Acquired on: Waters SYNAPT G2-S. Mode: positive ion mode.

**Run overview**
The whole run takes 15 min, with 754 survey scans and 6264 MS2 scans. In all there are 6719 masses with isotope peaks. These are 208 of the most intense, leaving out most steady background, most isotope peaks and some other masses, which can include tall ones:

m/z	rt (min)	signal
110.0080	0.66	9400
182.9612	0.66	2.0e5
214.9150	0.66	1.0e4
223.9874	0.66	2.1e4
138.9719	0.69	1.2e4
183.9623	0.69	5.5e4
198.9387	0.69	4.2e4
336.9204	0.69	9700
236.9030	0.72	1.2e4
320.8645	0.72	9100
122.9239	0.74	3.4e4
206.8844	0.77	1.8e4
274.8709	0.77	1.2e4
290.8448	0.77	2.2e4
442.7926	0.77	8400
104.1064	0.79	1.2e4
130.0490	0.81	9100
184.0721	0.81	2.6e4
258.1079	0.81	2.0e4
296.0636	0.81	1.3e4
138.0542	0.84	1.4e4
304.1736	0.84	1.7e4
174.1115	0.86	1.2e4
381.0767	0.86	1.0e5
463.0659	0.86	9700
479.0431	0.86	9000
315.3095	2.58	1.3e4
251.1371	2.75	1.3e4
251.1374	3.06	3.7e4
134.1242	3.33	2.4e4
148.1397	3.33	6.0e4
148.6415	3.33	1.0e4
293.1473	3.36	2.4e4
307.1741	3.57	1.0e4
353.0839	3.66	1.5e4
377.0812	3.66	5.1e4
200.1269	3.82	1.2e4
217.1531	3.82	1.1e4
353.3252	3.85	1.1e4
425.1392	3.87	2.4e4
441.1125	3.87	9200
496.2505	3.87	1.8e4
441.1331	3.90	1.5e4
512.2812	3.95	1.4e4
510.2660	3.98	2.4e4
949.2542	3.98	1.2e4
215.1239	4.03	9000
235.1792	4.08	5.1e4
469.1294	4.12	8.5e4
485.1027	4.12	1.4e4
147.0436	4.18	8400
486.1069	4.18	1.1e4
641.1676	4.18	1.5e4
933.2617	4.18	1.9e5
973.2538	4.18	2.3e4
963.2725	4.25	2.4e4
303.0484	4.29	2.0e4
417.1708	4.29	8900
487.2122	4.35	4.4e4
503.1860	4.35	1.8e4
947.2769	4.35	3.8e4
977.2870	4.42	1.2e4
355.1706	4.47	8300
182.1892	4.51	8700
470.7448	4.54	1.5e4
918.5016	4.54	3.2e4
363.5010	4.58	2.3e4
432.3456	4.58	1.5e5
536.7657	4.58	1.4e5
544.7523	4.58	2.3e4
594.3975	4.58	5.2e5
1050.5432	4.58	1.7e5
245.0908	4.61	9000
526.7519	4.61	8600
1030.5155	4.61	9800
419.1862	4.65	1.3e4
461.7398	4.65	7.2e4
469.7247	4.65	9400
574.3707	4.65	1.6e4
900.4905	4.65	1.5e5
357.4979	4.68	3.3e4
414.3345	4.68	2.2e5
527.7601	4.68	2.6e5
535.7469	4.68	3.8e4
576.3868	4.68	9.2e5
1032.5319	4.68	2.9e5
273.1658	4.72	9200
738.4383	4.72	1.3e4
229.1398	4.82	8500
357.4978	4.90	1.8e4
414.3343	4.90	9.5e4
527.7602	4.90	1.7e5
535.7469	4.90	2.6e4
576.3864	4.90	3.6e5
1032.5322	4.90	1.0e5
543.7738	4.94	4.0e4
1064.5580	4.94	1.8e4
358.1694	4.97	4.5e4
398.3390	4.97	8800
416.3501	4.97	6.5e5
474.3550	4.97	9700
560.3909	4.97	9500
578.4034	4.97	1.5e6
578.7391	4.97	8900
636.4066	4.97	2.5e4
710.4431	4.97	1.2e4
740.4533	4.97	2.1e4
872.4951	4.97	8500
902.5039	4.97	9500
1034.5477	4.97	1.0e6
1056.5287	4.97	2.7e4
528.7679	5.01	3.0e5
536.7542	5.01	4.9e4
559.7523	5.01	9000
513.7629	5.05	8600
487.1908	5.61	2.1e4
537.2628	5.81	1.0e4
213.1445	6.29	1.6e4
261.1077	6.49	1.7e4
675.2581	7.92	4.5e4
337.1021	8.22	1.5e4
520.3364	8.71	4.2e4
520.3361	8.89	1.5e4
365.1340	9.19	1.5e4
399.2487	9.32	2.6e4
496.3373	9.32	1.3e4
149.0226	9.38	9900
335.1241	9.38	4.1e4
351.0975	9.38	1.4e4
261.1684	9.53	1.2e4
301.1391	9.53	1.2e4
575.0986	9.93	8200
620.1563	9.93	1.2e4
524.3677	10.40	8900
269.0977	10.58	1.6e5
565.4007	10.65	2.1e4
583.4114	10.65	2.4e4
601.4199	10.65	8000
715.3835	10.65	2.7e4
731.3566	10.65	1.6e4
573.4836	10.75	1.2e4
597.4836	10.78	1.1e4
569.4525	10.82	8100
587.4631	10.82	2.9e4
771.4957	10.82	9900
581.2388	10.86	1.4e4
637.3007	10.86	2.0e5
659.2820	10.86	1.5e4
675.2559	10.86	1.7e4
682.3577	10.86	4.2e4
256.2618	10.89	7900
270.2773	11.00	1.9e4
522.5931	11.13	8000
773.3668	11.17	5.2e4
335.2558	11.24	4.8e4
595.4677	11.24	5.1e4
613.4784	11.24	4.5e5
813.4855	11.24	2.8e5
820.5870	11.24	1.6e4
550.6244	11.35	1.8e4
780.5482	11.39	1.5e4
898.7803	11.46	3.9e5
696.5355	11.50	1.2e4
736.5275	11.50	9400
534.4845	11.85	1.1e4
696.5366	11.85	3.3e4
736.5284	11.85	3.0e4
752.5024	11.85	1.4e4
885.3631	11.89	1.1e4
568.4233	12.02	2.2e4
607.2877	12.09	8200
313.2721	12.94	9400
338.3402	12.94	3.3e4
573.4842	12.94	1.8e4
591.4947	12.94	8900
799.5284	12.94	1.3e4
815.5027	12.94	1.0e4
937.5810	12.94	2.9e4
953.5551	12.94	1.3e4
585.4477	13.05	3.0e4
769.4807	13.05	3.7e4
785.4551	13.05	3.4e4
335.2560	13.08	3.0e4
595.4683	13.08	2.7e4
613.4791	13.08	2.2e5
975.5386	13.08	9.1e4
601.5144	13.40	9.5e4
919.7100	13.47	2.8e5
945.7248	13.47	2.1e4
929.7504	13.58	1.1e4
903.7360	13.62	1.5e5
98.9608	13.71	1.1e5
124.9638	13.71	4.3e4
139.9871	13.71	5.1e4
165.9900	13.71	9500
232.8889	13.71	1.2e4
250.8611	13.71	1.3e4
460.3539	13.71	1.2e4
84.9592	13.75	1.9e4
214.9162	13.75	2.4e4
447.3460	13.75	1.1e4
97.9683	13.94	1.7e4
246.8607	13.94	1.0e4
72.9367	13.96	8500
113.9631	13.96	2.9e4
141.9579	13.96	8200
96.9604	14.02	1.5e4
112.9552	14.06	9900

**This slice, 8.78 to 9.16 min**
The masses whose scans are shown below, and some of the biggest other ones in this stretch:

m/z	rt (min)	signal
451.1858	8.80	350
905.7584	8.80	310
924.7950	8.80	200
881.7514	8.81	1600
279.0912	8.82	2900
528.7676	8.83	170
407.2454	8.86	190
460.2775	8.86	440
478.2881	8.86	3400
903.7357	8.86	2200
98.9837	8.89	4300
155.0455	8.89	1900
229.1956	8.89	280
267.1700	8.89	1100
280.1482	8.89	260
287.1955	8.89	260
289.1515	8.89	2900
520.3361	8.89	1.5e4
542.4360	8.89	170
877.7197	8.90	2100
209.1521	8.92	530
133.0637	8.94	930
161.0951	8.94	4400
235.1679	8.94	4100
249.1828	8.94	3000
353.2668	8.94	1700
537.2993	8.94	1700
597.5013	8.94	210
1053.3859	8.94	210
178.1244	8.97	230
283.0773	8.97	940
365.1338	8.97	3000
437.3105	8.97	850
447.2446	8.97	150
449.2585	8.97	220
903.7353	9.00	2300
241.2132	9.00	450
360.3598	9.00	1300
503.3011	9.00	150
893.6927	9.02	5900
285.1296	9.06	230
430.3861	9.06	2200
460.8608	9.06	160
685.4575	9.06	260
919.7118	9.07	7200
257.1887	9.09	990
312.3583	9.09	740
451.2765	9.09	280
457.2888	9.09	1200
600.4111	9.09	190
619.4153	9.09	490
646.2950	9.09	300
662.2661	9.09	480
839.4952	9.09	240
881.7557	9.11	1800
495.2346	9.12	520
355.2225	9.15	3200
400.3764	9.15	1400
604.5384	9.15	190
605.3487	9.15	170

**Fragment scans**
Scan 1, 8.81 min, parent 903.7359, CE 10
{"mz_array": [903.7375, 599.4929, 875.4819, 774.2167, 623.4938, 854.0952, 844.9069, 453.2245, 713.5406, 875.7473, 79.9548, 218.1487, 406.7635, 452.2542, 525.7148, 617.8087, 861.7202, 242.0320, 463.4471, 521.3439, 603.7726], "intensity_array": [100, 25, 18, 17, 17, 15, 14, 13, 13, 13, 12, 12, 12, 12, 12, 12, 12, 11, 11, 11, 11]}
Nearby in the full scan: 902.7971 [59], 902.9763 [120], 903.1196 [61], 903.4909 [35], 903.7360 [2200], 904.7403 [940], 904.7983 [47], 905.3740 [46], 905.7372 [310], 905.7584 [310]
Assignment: Ion formula probably C57H100NaO6+. This ion alone may not settle the call.

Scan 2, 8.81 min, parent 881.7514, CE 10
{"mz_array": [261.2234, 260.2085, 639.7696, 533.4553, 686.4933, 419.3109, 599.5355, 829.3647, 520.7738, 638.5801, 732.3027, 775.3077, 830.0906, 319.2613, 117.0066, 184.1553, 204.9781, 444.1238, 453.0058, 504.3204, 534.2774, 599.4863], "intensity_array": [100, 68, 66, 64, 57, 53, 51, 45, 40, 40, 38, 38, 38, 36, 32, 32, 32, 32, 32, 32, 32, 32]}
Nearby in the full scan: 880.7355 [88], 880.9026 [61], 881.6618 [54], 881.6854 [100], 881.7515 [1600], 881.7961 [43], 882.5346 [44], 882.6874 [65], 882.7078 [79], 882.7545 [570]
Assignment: Ion formula probably C57H101O6+. This ion alone may not settle the call. Some main peaks are unassigned, so the spectrum may be mixed.

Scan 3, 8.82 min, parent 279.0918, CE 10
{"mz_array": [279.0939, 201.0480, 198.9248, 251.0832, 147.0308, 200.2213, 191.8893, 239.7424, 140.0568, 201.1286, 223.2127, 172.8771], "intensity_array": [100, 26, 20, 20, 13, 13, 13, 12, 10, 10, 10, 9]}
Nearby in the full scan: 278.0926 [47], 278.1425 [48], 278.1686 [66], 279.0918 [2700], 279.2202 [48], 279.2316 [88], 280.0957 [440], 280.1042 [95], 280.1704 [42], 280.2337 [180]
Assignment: Ion formula C18H16OP+; adduct and structure open. This scan alone may not settle the call.

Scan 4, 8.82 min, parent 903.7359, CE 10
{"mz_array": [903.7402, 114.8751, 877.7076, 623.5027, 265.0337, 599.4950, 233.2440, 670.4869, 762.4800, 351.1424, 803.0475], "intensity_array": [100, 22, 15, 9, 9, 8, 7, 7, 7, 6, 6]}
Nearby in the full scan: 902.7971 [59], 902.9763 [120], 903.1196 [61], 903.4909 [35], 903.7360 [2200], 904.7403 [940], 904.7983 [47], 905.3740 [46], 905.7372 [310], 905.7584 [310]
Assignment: Ion formula probably C57H100NaO6+. This ion alone may not settle the call.

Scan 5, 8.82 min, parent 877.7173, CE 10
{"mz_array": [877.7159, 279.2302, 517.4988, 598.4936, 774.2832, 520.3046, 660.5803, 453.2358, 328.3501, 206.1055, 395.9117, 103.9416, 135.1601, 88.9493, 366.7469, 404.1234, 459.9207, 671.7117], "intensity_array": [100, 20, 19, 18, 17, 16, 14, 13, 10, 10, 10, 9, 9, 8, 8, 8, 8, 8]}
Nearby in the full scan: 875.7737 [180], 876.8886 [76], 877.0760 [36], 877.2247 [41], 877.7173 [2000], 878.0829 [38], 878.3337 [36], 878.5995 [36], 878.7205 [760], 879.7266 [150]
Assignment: Ion formula probably C55H98NaO6+. This ion alone may not settle the call.

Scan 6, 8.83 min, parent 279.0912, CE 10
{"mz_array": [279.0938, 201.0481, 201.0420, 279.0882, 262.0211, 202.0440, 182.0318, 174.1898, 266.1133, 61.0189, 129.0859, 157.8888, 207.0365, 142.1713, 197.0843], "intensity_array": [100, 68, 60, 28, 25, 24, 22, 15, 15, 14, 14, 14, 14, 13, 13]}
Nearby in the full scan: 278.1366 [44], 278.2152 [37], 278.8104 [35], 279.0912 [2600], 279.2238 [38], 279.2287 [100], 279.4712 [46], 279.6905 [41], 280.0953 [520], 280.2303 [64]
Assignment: Ion formula C18H16OP+; adduct and structure open. This scan alone may not settle the call.

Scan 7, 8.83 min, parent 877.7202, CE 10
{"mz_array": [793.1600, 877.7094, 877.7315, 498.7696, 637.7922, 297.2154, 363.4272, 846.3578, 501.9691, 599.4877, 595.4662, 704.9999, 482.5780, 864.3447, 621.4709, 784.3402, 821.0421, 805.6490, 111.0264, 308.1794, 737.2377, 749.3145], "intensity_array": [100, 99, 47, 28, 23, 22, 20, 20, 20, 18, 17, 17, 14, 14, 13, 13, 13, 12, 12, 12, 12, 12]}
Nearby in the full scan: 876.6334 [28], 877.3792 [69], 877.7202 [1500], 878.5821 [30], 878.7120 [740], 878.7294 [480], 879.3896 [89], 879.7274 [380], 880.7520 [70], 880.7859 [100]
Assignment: Ion formula probably C55H98NaO6+. This ion alone may not settle the call. Some main peaks are unassigned, so the spectrum may be mixed.

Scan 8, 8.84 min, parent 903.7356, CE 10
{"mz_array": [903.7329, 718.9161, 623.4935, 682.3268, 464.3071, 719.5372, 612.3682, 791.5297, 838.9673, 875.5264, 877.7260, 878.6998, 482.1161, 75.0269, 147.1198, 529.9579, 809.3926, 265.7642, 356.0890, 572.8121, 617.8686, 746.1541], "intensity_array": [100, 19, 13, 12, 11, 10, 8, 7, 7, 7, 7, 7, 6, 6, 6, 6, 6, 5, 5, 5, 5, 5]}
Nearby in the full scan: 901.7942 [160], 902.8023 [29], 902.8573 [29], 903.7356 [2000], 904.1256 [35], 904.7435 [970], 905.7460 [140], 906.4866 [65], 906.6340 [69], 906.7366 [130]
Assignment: Ion formula probably C57H100NaO6+. This ion alone may not settle the call.

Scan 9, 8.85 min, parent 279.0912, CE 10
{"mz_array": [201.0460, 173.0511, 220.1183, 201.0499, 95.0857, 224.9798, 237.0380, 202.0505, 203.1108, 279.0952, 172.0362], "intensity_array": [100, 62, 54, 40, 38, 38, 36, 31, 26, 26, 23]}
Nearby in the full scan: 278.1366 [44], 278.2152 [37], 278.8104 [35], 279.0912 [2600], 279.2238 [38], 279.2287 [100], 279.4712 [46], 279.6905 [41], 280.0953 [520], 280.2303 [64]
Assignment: [M+H]+ of C18H15OP; best candidate, uncertain: Triphenylphosphine oxide, O=P(c1ccccc1)(c1ccccc1)c1ccccc1.

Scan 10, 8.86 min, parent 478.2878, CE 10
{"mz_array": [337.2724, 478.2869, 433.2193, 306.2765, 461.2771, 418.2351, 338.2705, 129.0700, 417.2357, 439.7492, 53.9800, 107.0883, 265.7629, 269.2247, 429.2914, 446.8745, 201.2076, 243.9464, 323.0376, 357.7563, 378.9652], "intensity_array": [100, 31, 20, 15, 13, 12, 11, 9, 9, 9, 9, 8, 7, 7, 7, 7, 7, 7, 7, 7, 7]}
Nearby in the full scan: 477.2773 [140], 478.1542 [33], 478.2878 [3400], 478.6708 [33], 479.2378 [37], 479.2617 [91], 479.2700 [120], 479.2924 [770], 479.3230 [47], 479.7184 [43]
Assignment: Level 3: LPE 18:2 | C23H44NO7P | [M+H]+.
Peaks:
  478.2869 C23H45NO7P+ precursor
  418.2351 C20H37NO6P+
  417.2357 C21H38O6P+
  337.2724 C21H37O3+
  306.2765 C20H36NO+
  269.2247 C20H29+
  129.0700 C10H9+

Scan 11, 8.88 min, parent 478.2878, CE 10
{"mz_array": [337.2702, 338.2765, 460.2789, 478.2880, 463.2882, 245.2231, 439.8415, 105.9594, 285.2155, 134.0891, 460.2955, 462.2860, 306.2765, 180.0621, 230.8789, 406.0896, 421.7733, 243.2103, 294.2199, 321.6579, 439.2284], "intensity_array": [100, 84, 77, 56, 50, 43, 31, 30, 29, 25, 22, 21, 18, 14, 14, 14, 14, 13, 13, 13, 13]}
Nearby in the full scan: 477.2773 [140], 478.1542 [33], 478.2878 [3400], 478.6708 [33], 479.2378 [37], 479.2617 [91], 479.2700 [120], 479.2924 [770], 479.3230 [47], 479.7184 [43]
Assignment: lysophosphatidylethanolamine; LPE 18:2; C23H44NO7P; [M+H]+.
Peaks:
  478.2880 C23H45NO7P+ precursor
  460.2789 C23H43NO6P+
  337.2702 C21H37O3+
  306.2765 C20H36NO+
  243.2103 C18H27+

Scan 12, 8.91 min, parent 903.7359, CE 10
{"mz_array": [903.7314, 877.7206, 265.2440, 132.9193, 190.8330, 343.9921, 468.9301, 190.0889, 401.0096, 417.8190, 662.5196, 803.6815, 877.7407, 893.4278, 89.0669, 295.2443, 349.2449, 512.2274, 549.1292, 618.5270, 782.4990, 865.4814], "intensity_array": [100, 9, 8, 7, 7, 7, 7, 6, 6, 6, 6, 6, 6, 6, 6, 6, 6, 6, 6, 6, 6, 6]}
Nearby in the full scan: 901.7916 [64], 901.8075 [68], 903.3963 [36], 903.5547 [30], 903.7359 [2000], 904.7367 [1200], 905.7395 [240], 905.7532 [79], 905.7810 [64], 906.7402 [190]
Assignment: Ion formula probably C57H100NaO6+. This ion alone may not settle the call.

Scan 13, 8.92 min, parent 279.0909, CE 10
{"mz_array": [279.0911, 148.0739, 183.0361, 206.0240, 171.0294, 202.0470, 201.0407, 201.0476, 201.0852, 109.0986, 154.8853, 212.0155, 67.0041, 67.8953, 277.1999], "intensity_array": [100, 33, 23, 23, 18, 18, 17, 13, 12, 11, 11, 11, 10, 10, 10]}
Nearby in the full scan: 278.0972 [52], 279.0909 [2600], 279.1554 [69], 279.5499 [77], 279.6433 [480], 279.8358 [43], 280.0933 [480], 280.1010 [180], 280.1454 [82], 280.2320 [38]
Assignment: Ion formula probably C18H16OP+. This scan alone may not settle the call. Some main peaks are unassigned, so the spectrum may be mixed.

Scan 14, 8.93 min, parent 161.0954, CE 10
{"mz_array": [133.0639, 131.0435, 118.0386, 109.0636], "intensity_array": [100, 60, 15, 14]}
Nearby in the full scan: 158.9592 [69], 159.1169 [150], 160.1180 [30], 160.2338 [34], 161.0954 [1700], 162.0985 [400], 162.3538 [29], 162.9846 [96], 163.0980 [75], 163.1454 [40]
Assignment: Ion formula probably C11H13O+. Confidence 0.64.
Peaks:
  133.0639 C9H9O+
  109.0636 C7H9O+

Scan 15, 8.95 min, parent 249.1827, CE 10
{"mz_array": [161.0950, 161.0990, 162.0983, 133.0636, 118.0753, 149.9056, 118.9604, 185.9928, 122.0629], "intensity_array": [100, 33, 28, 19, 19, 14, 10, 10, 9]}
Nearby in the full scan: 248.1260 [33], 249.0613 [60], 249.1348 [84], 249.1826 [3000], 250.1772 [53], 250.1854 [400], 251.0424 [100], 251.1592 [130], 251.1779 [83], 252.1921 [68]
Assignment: Ion formula probably C16H25O2+. The call may need more than this one scan. Confidence 0.81.
Peaks:
  161.0950 C11H13O+
  133.0636 C9H9O+

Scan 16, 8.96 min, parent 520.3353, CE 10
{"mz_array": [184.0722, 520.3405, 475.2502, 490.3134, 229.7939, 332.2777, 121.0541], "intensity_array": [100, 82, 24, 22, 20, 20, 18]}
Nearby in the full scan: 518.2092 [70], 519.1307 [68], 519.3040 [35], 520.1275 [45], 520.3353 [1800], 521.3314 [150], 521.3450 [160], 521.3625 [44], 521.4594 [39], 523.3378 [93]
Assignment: Tentatively the lipid LPC 18:2 (C26H50NO7P, [M+H]+). Confidence 0.57.
Peaks:
  520.3405 C26H51NO7P+ precursor
  332.2777 C18H38NO4+
  184.0722 C5H15NO4P+

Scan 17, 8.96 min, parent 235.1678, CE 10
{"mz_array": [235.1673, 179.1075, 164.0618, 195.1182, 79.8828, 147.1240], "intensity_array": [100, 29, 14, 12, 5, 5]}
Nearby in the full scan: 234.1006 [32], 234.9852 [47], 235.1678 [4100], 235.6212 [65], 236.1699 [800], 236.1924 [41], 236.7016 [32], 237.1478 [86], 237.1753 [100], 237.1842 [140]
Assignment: Ion formula probably C15H23O2+. This scan alone may not settle the call.

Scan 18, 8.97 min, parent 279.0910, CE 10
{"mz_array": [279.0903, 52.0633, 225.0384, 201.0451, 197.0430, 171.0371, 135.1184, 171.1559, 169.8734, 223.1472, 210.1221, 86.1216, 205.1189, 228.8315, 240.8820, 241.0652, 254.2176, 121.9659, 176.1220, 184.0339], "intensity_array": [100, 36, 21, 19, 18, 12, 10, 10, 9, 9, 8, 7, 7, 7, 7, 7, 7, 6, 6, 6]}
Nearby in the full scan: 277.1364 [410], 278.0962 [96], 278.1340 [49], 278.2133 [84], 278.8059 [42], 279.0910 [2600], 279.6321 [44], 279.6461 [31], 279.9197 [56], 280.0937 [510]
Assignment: Ion formula probably C18H16OP+.

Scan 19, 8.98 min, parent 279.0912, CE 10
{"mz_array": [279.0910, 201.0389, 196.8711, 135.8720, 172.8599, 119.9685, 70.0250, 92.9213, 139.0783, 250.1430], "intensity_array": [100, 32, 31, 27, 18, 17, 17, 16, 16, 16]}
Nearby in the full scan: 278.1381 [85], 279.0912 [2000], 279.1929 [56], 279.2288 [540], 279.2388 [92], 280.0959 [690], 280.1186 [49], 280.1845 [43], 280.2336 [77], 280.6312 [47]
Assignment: Ion formula C18H16OP+; adduct and structure open. This scan alone may not settle the call. Some main peaks are unassigned, so the spectrum may be mixed.

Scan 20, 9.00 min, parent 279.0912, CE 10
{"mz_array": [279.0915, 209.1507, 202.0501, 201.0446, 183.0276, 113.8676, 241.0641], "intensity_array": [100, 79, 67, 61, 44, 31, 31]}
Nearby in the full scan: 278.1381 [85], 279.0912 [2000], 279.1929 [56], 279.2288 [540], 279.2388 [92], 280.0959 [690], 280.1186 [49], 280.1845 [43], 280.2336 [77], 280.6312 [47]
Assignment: Ion formula probably C18H16OP+. Some main peaks are unassigned, so the spectrum may be mixed.

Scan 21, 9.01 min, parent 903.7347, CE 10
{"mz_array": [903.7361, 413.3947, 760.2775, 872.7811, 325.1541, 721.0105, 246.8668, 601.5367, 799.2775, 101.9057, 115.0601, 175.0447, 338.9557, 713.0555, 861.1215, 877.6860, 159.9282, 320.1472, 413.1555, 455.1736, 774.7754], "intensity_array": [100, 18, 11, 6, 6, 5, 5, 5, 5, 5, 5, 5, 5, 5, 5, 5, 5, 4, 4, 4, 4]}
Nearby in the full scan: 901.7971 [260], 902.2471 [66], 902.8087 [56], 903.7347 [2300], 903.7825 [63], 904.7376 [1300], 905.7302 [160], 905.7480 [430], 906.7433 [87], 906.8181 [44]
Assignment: Ion formula probably C59H99O6+. This scan alone may not settle the call.

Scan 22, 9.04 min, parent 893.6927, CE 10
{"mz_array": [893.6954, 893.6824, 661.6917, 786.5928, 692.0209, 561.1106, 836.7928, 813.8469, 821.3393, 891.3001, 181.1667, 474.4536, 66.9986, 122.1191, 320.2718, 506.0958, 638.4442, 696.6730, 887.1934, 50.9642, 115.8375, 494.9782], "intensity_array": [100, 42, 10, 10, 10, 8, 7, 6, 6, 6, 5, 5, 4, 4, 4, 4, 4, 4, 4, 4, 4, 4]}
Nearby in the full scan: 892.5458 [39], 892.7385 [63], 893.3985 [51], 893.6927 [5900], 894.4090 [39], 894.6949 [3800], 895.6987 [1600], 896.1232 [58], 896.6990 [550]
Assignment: Ion formula probably C55H98KO6+. This ion alone may not settle the call.

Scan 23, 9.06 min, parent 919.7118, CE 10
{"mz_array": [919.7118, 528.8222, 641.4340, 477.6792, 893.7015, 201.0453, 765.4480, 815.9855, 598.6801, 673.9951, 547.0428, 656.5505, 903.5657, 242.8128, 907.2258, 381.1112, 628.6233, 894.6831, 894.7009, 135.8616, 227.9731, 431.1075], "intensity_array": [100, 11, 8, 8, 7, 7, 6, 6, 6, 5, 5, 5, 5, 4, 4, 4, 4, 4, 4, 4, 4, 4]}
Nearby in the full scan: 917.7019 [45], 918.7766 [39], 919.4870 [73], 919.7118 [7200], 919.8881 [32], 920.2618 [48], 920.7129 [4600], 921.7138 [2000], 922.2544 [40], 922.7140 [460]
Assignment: Ion formula probably C57H100KO6+. This ion alone may not settle the call.

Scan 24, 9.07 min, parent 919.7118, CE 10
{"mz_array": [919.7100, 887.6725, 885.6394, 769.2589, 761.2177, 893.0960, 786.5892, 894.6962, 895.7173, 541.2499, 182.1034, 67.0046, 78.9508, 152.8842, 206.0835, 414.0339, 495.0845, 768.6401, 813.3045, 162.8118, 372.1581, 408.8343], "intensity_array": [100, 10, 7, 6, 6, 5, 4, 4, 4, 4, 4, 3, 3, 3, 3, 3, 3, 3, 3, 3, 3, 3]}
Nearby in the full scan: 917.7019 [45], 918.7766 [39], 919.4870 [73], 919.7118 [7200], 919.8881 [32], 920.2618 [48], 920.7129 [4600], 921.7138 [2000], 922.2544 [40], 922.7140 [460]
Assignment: Ion formula probably C57H100KO6+. This ion alone may not settle the call.

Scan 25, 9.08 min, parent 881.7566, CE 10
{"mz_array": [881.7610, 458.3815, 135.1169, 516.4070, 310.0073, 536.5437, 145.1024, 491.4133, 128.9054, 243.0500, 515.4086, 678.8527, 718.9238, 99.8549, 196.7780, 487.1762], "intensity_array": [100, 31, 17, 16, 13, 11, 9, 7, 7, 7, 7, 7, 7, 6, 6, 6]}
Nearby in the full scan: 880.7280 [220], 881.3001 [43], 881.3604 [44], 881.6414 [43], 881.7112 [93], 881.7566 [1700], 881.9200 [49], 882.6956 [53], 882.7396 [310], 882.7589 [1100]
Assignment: Ion formula probably C57H101O6+. This ion alone may not settle the call.

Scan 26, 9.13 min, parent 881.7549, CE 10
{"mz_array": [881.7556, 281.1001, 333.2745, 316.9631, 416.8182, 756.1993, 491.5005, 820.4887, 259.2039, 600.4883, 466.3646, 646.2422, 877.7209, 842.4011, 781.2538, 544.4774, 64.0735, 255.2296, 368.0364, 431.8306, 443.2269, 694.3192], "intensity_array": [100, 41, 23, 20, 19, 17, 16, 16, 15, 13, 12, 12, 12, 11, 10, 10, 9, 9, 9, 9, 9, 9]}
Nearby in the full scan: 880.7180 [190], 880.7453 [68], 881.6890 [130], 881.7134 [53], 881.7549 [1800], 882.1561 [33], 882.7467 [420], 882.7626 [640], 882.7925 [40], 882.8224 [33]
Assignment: Ion formula probably C57H101O6+. This ion alone may not settle the call.

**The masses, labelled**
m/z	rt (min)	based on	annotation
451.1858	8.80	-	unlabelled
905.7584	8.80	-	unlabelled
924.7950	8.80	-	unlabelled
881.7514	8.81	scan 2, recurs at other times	tentatively C57H101O6+ (the spectrum may be mixed) (perhaps background, or a peak's tail)
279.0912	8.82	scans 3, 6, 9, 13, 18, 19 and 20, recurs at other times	tentatively Triphenylphosphine oxide, C18H15OP [M+H]+, usually a lab contaminant (perhaps background, or a peak's tail)
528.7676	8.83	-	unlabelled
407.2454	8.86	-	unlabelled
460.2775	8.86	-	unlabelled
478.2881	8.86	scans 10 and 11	LPE 18:2, C23H44NO7P [M+H]+
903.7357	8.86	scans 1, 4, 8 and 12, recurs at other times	tentatively C57H100NaO6+ (perhaps background, or a peak's tail)
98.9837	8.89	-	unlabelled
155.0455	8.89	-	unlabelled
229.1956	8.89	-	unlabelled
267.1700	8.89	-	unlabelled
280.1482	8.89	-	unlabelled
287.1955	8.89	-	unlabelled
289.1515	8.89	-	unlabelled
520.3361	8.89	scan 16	tentatively LPC 18:2, C26H50NO7P [M+H]+
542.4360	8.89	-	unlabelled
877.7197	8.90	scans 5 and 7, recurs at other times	tentatively C55H98NaO6+ (perhaps background, or a peak's tail)
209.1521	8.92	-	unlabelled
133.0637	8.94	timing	probably an in-source fragment of the molecule that gives 249.1828 (tentatively C16H25O2+)
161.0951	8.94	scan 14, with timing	C11H13O+, probably an in-source fragment of the molecule that gives 249.1828 (tentatively C16H25O2+)
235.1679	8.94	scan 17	tentatively C15H23O2+
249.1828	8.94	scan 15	tentatively C16H25O2+
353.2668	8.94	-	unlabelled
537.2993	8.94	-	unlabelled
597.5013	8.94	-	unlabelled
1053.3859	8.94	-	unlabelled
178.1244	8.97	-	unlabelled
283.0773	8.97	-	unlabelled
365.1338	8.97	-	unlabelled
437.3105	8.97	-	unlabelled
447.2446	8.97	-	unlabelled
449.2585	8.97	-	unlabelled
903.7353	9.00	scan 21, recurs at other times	tentatively C59H99O6+ (perhaps background, or a peak's tail)
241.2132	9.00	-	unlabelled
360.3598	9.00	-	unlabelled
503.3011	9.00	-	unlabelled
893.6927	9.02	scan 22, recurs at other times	tentatively C55H98KO6+ (perhaps background, or a peak's tail)
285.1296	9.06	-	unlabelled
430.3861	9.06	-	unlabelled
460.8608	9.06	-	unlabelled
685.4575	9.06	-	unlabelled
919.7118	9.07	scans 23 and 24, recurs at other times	tentatively C57H100KO6+ (perhaps background, or a peak's tail)
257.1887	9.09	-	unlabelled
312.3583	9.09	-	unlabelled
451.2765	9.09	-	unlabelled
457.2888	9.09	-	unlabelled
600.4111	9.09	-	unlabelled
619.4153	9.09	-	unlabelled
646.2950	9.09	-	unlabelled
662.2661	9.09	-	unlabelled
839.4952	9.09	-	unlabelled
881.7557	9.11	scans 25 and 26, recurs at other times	tentatively C57H101O6+ (perhaps background, or a peak's tail)
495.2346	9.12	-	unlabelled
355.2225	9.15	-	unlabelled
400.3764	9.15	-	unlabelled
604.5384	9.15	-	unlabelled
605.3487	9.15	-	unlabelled